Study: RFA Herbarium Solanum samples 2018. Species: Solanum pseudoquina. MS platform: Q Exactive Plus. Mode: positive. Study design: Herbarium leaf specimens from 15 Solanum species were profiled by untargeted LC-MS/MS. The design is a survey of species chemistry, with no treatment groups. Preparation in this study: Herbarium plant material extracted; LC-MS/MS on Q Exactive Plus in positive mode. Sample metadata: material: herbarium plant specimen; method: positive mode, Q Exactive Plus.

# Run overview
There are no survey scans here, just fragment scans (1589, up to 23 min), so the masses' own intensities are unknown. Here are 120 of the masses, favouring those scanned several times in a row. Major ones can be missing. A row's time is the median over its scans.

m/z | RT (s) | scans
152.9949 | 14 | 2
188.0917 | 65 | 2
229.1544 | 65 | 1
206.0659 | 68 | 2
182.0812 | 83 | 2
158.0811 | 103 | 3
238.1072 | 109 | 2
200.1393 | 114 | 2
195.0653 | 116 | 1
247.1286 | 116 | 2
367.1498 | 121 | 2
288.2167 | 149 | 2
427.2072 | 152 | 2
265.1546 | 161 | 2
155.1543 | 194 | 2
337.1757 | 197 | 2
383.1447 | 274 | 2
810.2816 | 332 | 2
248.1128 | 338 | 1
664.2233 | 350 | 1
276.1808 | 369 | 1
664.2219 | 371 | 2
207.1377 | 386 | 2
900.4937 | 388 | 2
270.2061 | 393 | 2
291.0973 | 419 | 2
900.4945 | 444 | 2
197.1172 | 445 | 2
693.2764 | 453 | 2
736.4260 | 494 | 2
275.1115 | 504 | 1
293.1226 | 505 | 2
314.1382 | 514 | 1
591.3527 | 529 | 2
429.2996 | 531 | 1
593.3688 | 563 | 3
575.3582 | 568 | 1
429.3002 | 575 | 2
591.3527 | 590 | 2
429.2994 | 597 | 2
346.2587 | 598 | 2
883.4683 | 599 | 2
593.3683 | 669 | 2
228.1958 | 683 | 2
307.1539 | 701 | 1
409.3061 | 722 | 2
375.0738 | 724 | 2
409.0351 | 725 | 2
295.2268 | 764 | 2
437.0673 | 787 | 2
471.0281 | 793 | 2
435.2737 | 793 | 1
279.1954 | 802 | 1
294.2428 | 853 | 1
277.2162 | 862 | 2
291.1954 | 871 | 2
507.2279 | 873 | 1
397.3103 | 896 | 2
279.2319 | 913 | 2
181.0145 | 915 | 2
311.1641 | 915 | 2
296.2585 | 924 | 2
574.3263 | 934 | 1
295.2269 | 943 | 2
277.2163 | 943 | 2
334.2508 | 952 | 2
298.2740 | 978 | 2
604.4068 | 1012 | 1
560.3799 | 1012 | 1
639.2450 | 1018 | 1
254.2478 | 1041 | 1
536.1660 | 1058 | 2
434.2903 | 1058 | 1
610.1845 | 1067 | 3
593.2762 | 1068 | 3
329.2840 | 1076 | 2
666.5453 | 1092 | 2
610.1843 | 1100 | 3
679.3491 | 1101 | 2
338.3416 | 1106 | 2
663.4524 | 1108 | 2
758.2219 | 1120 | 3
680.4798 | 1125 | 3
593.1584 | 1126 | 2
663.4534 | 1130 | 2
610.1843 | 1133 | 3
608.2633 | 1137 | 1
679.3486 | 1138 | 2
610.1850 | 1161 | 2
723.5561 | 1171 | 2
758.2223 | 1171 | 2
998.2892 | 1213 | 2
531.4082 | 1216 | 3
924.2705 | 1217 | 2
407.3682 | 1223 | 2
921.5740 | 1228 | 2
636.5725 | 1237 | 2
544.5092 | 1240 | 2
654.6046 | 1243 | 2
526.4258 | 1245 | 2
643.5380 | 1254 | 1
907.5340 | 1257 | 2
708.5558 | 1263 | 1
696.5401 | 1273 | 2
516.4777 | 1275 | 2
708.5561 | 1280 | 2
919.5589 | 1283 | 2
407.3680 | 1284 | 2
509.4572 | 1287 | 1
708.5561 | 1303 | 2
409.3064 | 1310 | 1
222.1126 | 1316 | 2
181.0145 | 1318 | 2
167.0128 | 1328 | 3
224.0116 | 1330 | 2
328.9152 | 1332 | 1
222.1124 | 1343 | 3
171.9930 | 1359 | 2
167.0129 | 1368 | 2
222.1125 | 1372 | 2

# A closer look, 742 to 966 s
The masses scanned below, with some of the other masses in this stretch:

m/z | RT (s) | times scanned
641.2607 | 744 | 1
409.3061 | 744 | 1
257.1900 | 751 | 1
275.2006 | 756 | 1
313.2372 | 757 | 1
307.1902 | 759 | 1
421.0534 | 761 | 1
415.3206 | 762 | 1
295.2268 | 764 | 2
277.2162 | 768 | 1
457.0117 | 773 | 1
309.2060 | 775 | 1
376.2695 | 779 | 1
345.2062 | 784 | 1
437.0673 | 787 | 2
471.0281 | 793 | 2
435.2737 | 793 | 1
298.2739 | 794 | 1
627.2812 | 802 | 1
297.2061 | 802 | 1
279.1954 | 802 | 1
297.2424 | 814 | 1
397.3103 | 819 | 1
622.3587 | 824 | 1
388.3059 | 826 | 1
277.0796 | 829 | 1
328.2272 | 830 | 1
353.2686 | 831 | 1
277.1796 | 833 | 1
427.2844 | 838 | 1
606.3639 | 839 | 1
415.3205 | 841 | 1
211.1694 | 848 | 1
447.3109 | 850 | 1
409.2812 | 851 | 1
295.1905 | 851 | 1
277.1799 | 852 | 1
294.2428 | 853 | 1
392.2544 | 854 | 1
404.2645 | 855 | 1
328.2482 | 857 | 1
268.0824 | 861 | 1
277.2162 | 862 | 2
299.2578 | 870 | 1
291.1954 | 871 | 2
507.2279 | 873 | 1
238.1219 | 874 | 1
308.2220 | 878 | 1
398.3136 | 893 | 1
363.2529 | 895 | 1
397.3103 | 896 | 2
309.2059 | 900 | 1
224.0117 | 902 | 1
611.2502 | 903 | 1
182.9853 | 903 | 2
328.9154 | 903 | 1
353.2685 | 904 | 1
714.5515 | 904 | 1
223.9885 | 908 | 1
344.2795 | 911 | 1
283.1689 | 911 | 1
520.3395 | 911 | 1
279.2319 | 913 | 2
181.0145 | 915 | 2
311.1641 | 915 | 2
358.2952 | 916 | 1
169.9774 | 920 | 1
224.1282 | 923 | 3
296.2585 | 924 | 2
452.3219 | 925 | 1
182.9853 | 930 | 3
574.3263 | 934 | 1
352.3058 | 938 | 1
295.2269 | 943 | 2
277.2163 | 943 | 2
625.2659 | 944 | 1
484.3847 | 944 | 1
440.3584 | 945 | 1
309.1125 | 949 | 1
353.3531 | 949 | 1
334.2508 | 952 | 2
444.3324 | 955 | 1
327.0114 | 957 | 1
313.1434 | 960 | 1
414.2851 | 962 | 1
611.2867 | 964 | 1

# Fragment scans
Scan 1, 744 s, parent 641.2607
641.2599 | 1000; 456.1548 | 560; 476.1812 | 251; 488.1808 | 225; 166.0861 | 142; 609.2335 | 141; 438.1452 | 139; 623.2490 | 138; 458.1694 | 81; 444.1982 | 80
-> Neutral formula C35H36N4O8 ([M+H]+); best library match Cj-PrB, SMILES [nH]1c(C=O)c(C)c(CCO)c1Cc1[nH]c2c(c1C)C(=O)C(C(=O)OC)C2=C1N=C(C=C2NC(=O)C(C=C)=C2C)C(C)=C1CCC(=O)O.
Peak assignments:
  166.0861 C9H12NO2+ (piece *Cc1[nH]c(C=O)c(C)c1CCO)
  438.1452 C26H20N3O4+
  456.1548 C26H22N3O5+ loss of C9H15NO3
  458.1694 C23H26N2O8+•
  476.1812 C26H26N3O6+ loss of C9H11NO2
  488.1808 C27H26N3O6+ loss of C8H11NO2
  609.2335 C34H33N4O7+ loss of CH4O
  623.2490 C35H35N4O7+ loss of H2O
  641.2599 C35H37N4O8+ (precursor)

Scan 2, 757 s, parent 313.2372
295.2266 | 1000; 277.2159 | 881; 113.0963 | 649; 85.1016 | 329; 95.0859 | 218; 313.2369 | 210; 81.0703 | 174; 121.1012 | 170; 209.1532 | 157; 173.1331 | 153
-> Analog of FA 18:2;O; mass difference +15.9949, +O. 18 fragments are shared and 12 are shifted. Likely C18H32O4, observed as [M+H]+. The formula is firmer than the structure.
Peak assignments:
  81.0703 C6H9+
  95.0859 C7H11+
  113.0963 C7H13O+
  121.1012 C9H13+ loss of C9H20O4
  209.1532 C13H21O2+ loss of C5H12O2
  277.2159 C18H29O2+ loss of 2 H2O
  295.2266 C18H31O3+ loss of H2O
  313.2369 C18H33O4+ (precursor)

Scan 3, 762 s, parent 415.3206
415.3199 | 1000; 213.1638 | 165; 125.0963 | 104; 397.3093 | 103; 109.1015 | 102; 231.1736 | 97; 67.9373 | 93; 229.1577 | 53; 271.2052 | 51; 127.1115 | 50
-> Ion formula C27H43O3+; adduct and structure open. Confidence 0.99. Class: Steroids and steroid derivatives.
Peak assignments:
  109.1015 C8H13+
  125.0963 C8H13O+
  127.1115 C8H15O+
  213.1638 C16H21+
  231.1736 C16H23O+ loss of C11H20O2
  271.2052 C19H27O+ loss of C8H16O2
  397.3093 C27H41O2+ loss of H2O
  415.3199 C27H43O3+ (precursor)

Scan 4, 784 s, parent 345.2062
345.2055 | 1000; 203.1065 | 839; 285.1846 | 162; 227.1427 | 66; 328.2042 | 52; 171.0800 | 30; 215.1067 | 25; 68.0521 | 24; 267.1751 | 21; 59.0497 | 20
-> C21H29O4+; most likely C21H28O4 as [M+H]+. No structure assigned. Confidence 0.98.
Peak assignments:
  203.1065 C13H15O2+ loss of C8H14O2
  227.1427 C16H19O+ loss of C5H10O3
  285.1846 C19H25O2+ loss of C2H4O2
  345.2055 C21H29O4+ (precursor)
Ranked candidates for C21H28O4 [M+H]+:
  Methyl 15-hydroxy-7-oxodehydroabietate, COC(=O)C1(C)CCCC2(C)c3ccc(C(C)(C)O)cc3C(=O)CC12 (0.38)
  COC(=O)C1(C)CCCC2(C)c3cc(OC)c(C(C)=O)cc3CCC12 (0.27)
  COC(=O)C1(C)CCCC2(C)c3cc(O)c(C(C)C)cc3C(=O)CC12 (0.05)
  something else (0.30)

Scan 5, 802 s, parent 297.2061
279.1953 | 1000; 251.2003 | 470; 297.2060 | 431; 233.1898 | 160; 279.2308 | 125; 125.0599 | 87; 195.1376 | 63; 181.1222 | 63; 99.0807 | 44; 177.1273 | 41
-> Ion formula C17H29O4+; adduct and structure open. Confidence 0.99.
Peak assignments:
  99.0807 C6H11O+ loss of C11H18O3
  125.0599 C7H9O2+ loss of C10H20O2
  177.1273 C12H17O+ loss of C5H12O3
  181.1222 C11H17O2+ loss of C6H12O2
  195.1376 C12H19O2+ loss of C5H10O2
  233.1898 C16H25O+ loss of CH2O2 + H2O
  251.2003 C16H27O2+ loss of CH2O2
  279.1953 C17H27O3+ loss of H2O
  297.2060 C17H29O4+ (precursor)

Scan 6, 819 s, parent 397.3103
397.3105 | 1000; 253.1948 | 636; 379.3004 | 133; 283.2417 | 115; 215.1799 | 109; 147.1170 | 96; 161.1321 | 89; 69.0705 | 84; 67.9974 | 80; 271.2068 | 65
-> Ion formula C27H41O2+; adduct and structure open. Confidence 1.00.
Peak assignments:
  69.0705 C5H9+
  147.1170 C11H15+
  161.1321 C12H17+
  215.1799 C16H23+ loss of C11H18O2
  253.1948 C19H25+ loss of C8H16O2
  283.2417 C21H31+ loss of C6H10O2
  379.3004 C27H39O+ loss of H2O
  397.3105 C27H41O2+ (precursor)

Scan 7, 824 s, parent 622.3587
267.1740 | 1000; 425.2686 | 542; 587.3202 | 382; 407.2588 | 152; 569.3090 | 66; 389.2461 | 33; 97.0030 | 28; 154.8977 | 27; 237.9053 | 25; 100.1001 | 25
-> C33H52NO10+; most likely C33H48O10 as [M+NH4]+. No structure assigned. Confidence 0.88.
Peak assignments:
  267.1740 C19H23O+
  425.2686 C27H37O4+ loss of C6H15NO6
  587.3202 C33H47O9+ loss of H2O + NH3

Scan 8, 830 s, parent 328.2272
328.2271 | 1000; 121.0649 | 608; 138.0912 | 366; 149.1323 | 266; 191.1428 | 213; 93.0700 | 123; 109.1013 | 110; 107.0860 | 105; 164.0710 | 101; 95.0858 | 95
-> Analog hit: FA 16:3 amide of tyramine | [M+H]+ | delta -42.0470 | -C3H6. 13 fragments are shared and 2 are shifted. So [M+H]+ of C21H29NO2. The formula is firmer than the structure.
Peak assignments:
  93.0700 C7H9+
  95.0858 C7H11+
  107.0860 C8H11+
  109.1013 C8H13+
  121.0649 C8H9O+
  138.0912 C8H12NO+ loss of C13H18O
  149.1323 C11H17+ loss of C10H13NO2
  164.0710 C9H10NO2+ loss of C12H20
  191.1428 C13H19O+ loss of C8H11NO
  328.2271 C21H30NO2+ (precursor)

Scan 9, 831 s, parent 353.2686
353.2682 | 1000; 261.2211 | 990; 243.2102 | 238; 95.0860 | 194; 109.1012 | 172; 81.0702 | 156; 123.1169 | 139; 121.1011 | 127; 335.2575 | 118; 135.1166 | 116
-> Ion formula C21H37O4+; adduct and structure open. Confidence 1.00.
Peak assignments:
  81.0702 C6H9+
  95.0860 C7H11+
  109.1012 C8H13+
  121.1011 C9H13+
  123.1169 C9H15+
  135.1166 C10H15+
  243.2102 C18H27+
  261.2211 C18H29O+ loss of C3H8O3
  335.2575 C21H35O3+ loss of H2O
  353.2682 C21H37O4+ (precursor)

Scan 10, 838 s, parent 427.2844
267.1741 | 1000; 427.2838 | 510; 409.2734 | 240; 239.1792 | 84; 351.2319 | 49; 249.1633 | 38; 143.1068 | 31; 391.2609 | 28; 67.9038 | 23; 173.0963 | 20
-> Ion formula C27H39O4+; adduct and structure open. Confidence 1.00.
Peak assignments:
  239.1792 C18H23+ loss of C9H16O4
  267.1741 C19H23O+ loss of C8H16O3
  351.2319 C24H31O2+ loss of C3H8O2
  409.2734 C27H37O3+ loss of H2O
  427.2838 C27H39O4+ (precursor)

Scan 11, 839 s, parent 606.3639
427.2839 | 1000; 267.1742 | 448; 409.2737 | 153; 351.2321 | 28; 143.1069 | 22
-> C33H52NO9+; most likely C33H48O9 as [M+NH4]+. No structure assigned. Confidence 0.99.
Peak assignments:
  267.1742 C19H23O+
  409.2737 C27H37O3+ loss of C6H15NO6
  427.2839 C27H39O4+ loss of C6H13NO5

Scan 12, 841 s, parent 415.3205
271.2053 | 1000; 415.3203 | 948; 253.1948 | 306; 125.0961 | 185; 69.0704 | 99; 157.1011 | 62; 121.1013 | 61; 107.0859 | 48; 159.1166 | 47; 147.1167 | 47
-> [M+H]+, C27H42O3, CC1CCC2(OC1)OC1CC3C4CC=C5CC(O)CCC5(C)C4CCC3(C)C1C2C, diosgenin [level 2].
Peak assignments:
  107.0859 C8H11+
  121.1013 C9H13+
  125.0961 C8H13O+
  147.1167 C11H15+
  157.1011 C12H13+
  159.1166 C12H15+
  253.1948 C19H25+ loss of C8H18O3
  271.2053 C19H27O+ loss of C8H16O2
  415.3203 C27H43O3+ (precursor)

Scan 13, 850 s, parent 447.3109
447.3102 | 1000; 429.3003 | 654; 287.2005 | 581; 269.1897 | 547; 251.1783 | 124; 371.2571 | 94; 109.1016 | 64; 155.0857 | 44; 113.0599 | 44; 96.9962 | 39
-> Ion formula C27H43O5+; adduct and structure open. Confidence 1.00. Class: Steroids and steroid derivatives.
Peak assignments:
  109.1016 C8H13+
  113.0599 C6H9O2+
  155.0857 C12H11+
  269.1897 C19H25O+ loss of C8H18O4
  287.2005 C19H27O2+ loss of C8H16O3
  371.2571 C24H35O3+ loss of C3H8O2
  429.3003 C27H41O4+ loss of H2O
  447.3102 C27H43O5+ (precursor)

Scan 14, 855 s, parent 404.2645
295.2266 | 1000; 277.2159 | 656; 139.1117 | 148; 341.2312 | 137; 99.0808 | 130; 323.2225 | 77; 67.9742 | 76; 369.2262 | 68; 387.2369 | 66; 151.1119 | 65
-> C20H38NO7+; most likely C20H34O7 as [M+NH4]+. No structure assigned. Confidence 0.90.
Peak assignments:
  99.0808 C6H11O+
  139.1117 C9H15O+
  151.1119 C10H15O+
  277.2159 C18H29O2+
  295.2266 C18H31O3+ loss of C2H7NO4
  323.2225 C19H31O4+
  369.2262 C20H33O6+ loss of H2O + NH3
  387.2369 C20H35O7+ loss of NH3

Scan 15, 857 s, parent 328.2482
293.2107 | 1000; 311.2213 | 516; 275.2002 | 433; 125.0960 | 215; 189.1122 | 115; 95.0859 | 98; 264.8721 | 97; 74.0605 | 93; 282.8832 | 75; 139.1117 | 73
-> Ion formula C18H34NO4+; adduct and structure open. Confidence 1.00.
Peak assignments:
  95.0859 C7H11+
  125.0960 C8H13O+
  139.1117 C9H15O+ loss of C9H19NO3
  189.1122 C9H17O4+ loss of C9H17N
  275.2002 C18H27O2+ loss of 2 H2O + NH3
  293.2107 C18H29O3+ loss of H2O + NH3
  311.2213 C18H31O4+ loss of NH3

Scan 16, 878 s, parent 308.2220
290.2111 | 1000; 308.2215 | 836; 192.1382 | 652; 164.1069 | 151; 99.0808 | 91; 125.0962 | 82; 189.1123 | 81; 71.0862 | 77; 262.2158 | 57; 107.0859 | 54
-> C18H30NO3+; most likely C18H29NO3 as [M+H]+. No structure assigned. Confidence 0.97.
Peak assignments:
  71.0862 C5H11+
  99.0808 C6H11O+
  107.0859 C8H11+
  125.0962 C8H13O+ loss of C10H17NO2
  164.1069 C10H14NO+ loss of C8H16O2
  192.1382 C12H18NO+ loss of C6H12O2
  262.2158 C17H28NO+ loss of CH2O2
  290.2111 C18H28NO2+ loss of H2O
  308.2215 C18H30NO3+ (precursor)
Ranked candidates for C18H29NO3 [M+H]+:
  CCCCCc1ccc(C(=O)CCCCCCCC(=O)O)[nH]1 (in silico) (0.18)
  something else (0.82)

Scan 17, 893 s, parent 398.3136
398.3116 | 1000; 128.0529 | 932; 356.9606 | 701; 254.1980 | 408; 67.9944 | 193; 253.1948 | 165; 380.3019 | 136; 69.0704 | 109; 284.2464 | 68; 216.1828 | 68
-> Ion formula C27H41O2+; adduct and structure open. What was isolated is the M+1 isotope of that ion.

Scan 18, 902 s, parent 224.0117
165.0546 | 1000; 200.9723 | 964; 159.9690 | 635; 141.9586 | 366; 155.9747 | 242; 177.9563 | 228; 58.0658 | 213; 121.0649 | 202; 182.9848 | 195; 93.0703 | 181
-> Unknown.

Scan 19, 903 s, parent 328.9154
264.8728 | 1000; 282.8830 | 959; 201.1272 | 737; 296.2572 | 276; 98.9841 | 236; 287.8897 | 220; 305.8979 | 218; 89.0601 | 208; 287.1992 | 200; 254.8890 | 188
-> Small ions: 89.0601 C4H9O2+. Often a marker: 89.0601 (polyethylene glycol unit); isomers are possible.

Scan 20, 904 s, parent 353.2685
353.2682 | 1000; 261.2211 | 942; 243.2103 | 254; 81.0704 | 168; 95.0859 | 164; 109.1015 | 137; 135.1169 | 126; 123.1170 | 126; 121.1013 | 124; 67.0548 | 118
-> Ion formula C21H37O4+; adduct and structure open. Confidence 1.00. Class: Fatty Acyls.
Peak assignments:
  67.0548 C5H7+
  81.0704 C6H9+
  95.0859 C7H11+
  109.1015 C8H13+
  121.1013 C9H13+
  123.1170 C9H15+
  135.1169 C10H15+
  243.2103 C18H27+
  261.2211 C18H29O+ loss of C3H8O3
  353.2682 C21H37O4+ (precursor)

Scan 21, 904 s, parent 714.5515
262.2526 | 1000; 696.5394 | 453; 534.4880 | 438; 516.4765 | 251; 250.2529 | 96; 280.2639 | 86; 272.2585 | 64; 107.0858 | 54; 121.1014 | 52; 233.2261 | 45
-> C40H76NO9+; most likely C40H75NO9 as [M+H]+. No structure assigned. Confidence 0.96. Class: Sphingolipids.
Peak assignments:
  107.0858 C8H11+
  121.1014 C9H13+
  233.2261 C17H29+
  250.2529 C17H32N+
  262.2526 C18H32N+
  272.2585 C16H34NO2+
  280.2639 C18H34NO+
  516.4765 C34H62NO2+ loss of C6H14O7
  534.4880 C34H64NO3+ loss of C6H12O6
  696.5394 C40H74NO8+ loss of H2O

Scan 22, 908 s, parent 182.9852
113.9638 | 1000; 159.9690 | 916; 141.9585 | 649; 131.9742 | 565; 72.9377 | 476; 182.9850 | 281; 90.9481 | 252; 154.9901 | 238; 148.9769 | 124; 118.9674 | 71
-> Reads as inorganic or metal-containing ion. Confidence 0.80.

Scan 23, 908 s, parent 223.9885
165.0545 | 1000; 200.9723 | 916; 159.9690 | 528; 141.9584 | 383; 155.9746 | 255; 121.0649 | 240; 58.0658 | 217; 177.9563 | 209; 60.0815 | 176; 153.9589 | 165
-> Unassigned.

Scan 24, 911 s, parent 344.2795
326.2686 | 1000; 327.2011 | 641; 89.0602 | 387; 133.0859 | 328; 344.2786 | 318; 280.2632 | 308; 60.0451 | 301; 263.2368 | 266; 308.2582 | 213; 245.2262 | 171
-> Ion formula C19H38NO4+; adduct and structure open. Confidence 0.99.
Peak assignments:
  60.0451 C2H6NO+
  245.2262 C18H29+
  263.2368 C18H31O+
  280.2632 C18H34NO+ loss of CH2O2 + H2O
  308.2582 C19H34NO2+ loss of 2 H2O
  326.2686 C19H36NO3+ loss of H2O
  344.2786 C19H38NO4+ (precursor)

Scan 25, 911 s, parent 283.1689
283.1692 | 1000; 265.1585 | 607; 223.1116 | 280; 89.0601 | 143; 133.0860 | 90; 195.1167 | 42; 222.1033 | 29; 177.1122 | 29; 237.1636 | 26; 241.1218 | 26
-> C19H23O2+; most likely C19H22O2 as [M+H]+. No structure assigned. Confidence 0.70.
Peak assignments:
  195.1167 C15H15+ loss of C4H8O2
  223.1116 C16H15O+ loss of C3H8O
  237.1636 C18H21+ loss of CH2O2
  241.1218 C16H17O2+ loss of C3H6
  265.1585 C19H21O+ loss of H2O
  283.1692 C19H23O2+ (precursor)
Ranked candidates for C19H22O2 [M+H]+:
  CC(C)C1=Cc2ccc3c(c2C(O)C1=O)C=CCC3(C)C (in silico) (0.06)
  C=C1CCc2c(C)ccc3c2C(O)(C1)C(=O)C(C(C)C)=C3 (0.05)
  something else (0.89)

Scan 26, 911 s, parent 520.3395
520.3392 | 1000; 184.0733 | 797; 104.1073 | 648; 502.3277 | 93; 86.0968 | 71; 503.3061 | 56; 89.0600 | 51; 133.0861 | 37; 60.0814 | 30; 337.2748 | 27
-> [M+H]+ of LPC 18:2, C26H50NO7P (rule-based lipid annotation).
Peak assignments:
  86.0968 C5H12N+
  104.1073 C5H14NO+
  184.0733 C5H15NO4P+
  520.3392 C26H51NO7P+ (precursor)

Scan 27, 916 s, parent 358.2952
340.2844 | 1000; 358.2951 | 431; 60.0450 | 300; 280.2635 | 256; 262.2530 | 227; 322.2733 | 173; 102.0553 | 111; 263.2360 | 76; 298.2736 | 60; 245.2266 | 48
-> Ion formula C20H40NO4+; adduct and structure open. Confidence 1.00.
Peak assignments:
  60.0450 C2H6NO+
  102.0553 C4H8NO2+
  245.2266 C18H29+
  262.2530 C18H32N+
  263.2360 C18H31O+
  280.2635 C18H34NO+ loss of C2H6O3
  298.2736 C18H36NO2+ loss of C2H4O2
  322.2733 C20H36NO2+ loss of 2 H2O
  340.2844 C20H38NO3+ loss of H2O
  358.2951 C20H40NO4+ (precursor)

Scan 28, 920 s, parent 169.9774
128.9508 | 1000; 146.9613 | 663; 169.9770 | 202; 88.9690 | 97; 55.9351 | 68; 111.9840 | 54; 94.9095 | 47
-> Reads as inorganic or metal-containing ion. Confidence 0.80.

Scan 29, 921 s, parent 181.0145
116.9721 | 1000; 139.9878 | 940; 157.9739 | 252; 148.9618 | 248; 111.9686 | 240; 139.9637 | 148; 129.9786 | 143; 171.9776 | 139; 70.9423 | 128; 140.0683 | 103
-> Reads as inorganic or metal-containing ion. Confidence 0.80.

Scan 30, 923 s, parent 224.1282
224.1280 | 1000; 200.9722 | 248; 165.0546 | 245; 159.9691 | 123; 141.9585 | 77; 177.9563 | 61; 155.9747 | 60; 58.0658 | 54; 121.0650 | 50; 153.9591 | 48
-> Tentative composition C12H18NO3+.

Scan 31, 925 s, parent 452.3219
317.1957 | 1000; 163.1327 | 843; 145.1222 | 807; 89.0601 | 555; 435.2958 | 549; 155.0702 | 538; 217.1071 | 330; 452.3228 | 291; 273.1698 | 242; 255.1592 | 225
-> Ion formula C22H46NO8+; adduct and structure open. Confidence 0.99.
Peak assignments:
  89.0601 C4H9O2+
  145.1222 C8H17O2+
  155.0702 C8H11O3+
  163.1327 C8H19O3+
  217.1071 C10H17O5+
  435.2958 C22H43O8+ loss of NH3
  452.3228 C22H46NO8+ (precursor)

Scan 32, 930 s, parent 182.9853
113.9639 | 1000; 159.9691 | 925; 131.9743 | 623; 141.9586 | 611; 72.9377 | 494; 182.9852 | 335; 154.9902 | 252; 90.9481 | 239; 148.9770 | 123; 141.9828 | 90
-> Reads as inorganic or metal-containing ion. Confidence 0.80.

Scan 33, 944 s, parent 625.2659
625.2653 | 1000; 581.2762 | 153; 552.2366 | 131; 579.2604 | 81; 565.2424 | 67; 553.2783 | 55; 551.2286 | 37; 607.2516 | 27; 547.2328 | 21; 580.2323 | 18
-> C35H37N4O7+; most likely C35H36N4O7 as [M+H]+. No structure assigned. Confidence 0.99. Class: Tetrapyrroles and derivatives.
Peak assignments:
  547.2328 C33H31N4O4+ loss of C2H6O3
  551.2286 C32H31N4O5+ loss of C3H6O2
  579.2604 C34H35N4O5+ loss of CH2O2
  581.2762 C34H37N4O5+ loss of CO2
  625.2653 C35H37N4O7+ (precursor)

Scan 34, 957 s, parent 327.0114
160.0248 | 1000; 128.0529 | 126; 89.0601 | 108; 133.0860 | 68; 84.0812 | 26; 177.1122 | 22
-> Small ions: 89.0601 C4H9O2+.

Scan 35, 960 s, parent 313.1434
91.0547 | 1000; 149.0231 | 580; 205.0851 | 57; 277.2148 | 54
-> Benzyl butyl phthalate, CCCCOC(=O)c1ccccc1C(=O)OCc1ccccc1 or a close isomer (C19H20O4, [M+H]+). Confidence 0.91.
Peak assignments:
  91.0547 C7H7+
  149.0231 C8H5O3+ loss of C11H16O
  205.0851 C12H13O3+ loss of C7H8O

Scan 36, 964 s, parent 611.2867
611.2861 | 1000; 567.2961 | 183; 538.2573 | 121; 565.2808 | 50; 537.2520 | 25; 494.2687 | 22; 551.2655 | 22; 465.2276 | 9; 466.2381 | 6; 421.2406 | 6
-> C35H39N4O6+; most likely C35H38N4O6 as [M+H]+. No structure assigned. Confidence 0.95. Class: Tetrapyrroles and derivatives.
Peak assignments:
  494.2687 C33H36NO3+ loss of C2H3N3O3
  537.2520 C34H35NO5+•
  551.2655 C33H35N4O4+ loss of C2H4O2
  565.2808 C34H37N4O4+ loss of CH2O2
  567.2961 C34H39N4O4+ loss of CO2
  611.2861 C35H39N4O6+ (precursor)
Ranked candidates for C35H38N4O6 [M+H]+:
  CCC1c2cc3[nH]c4c(c3C)C(=O)C(C(=O)O)c4c3nc(cc4[nH]c(cc(n2)C1C)c(C(C)=O)c4C)C(C)C3CCC(=O)OC (0.13)
  C=Cc1c(C)c2cc3nc(c(CC(=O)O)c4[nH]c(c(C)c5nc(cc1[nH]2)C(C)=C5CC)c(C)c4C(=O)O)C(CCC(=O)O)C3C (0.07)
  C=Cc1c(C)c2cc3nc(c(CC(=O)OC)c4nc(cc5[nH]c(cc1[nH]2)c(C)c5CC)C(C)=C4C(=O)O)C(CCC(=O)O)C3C (0.05)
  C=CC1=C(C)c2cc3nc(c(CC(=O)O)c4[nH]c(cc5[nH]c(cc1n2)c(C)c5CC)c(C)c4C(=O)O)C(CCC(=O)O)C3CC (0.04)
  CCC1=C(C)C2=NC1=CC1=NC(=C(CC(=O)O)C3=NC(=CC4=NC(=C2)C(CC)=C4C)C(C)C3CCC(=O)OC)C(C(=O)O)=C1C (in silico) (0.03)
  something else (0.68)

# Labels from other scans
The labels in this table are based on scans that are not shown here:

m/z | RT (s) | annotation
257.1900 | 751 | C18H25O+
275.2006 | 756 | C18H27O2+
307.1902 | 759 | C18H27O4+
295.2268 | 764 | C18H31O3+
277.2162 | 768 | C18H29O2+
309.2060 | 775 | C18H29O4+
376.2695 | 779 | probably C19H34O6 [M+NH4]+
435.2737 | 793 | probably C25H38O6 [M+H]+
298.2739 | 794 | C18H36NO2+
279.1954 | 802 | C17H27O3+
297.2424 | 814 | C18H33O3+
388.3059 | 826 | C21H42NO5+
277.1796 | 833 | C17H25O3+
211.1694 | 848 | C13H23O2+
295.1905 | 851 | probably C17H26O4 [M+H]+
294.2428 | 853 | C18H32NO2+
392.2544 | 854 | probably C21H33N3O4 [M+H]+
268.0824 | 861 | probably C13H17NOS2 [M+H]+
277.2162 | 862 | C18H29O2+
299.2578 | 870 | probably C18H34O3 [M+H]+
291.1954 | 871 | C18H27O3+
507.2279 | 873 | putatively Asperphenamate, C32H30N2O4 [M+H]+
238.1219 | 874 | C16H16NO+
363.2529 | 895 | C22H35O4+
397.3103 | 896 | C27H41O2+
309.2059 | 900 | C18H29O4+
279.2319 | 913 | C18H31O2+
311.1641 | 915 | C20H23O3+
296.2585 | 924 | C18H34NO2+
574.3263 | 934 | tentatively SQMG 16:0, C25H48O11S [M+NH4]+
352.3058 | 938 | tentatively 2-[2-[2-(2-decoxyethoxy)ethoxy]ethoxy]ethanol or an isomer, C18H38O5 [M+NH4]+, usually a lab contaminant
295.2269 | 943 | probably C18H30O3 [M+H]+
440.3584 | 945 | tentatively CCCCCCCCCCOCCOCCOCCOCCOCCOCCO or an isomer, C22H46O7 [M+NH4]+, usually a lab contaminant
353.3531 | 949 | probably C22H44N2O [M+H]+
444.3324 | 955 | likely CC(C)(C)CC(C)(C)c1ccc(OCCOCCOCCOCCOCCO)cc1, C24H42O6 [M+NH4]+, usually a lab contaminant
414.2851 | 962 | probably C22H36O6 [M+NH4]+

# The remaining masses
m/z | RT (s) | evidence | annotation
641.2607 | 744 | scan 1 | putatively Cj-PrB, C35H36N4O8 [M+H]+
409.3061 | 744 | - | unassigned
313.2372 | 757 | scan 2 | probably C18H32O4 [M+H]+
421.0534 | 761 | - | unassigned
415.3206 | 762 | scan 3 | C27H43O3+
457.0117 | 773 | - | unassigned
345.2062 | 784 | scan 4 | probably C21H28O4 [M+H]+
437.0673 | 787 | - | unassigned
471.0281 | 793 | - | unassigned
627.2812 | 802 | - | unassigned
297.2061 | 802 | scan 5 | C17H29O4+
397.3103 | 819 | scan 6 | C27H41O2+
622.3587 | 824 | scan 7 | probably C33H48O10 [M+NH4]+
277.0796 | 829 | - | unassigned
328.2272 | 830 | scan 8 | probably C21H29NO2 [M+H]+
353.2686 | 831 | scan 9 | C21H37O4+
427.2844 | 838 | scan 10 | C27H39O4+
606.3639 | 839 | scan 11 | probably C33H48O9 [M+NH4]+
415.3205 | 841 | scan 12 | putatively diosgenin, C27H42O3 [M+H]+
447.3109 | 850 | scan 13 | C27H43O5+
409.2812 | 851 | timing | probably [M+NH4]+ of the molecule that gives 392.2544 (C21H33N3O4)
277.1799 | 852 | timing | probably [M+H-H2O]+ of the molecule that gives 295.1905 (C17H26O4)
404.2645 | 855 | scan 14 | probably C20H34O7 [M+NH4]+
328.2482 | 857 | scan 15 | C18H34NO4+
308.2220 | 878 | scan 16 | probably C18H29NO3 [M+H]+
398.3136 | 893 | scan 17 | perhaps an isotope peak of C27H41O2+
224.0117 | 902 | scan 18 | unassigned
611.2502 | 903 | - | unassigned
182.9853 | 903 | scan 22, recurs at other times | probably an inorganic or metal-containing ion (perhaps background, or a peak's tail)
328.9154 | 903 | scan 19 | unassigned
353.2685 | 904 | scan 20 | C21H37O4+
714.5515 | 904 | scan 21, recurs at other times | probably C40H75NO9 [M+H]+ (perhaps background, or a peak's tail)
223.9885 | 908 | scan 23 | unassigned
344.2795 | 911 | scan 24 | C19H38NO4+
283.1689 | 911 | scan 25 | probably C19H22O2 [M+H]+
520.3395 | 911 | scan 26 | LPC 18:2, C26H50NO7P [M+H]+
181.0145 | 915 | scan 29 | probably an inorganic or metal-containing ion
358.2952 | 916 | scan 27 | C20H40NO4+
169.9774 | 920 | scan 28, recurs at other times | probably an inorganic or metal-containing ion (perhaps background, or a peak's tail)
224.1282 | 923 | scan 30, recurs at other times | tentatively C12H18NO3+ (perhaps background, or a peak's tail)
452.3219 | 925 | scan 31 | C22H46NO8+
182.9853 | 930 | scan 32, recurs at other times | probably an inorganic or metal-containing ion (perhaps background, or a peak's tail)
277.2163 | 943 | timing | probably [M+H-H2O]+ of the molecule that gives 295.2269 (C18H30O3)
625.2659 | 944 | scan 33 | probably C35H36N4O7 [M+H]+
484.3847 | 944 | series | probably an ethoxylated polymer, one of a series with steps of C2H4O
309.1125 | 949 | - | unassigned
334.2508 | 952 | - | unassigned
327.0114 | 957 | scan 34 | unassigned
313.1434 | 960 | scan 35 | Benzyl butyl phthalate or an isomer, C19H20O4 [M+H]+, usually a lab contaminant
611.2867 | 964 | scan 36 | probably C35H38N4O6 [M+H]+

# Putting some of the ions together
- At 851 s, 2 masses probably come from one molecule, C17H26O4: 295.1905 [M+H]+ and 277.1799 [M+H-H2O]+.
- At 854 s, 2 masses probably come from one molecule, C21H33N3O4: 392.2544 [M+H]+ and 409.2812 [M+NH4]+.
- At 943 s, 2 masses probably come from one molecule, C18H30O3: 295.2269 [M+H]+ and 277.2163 [M+H-H2O]+.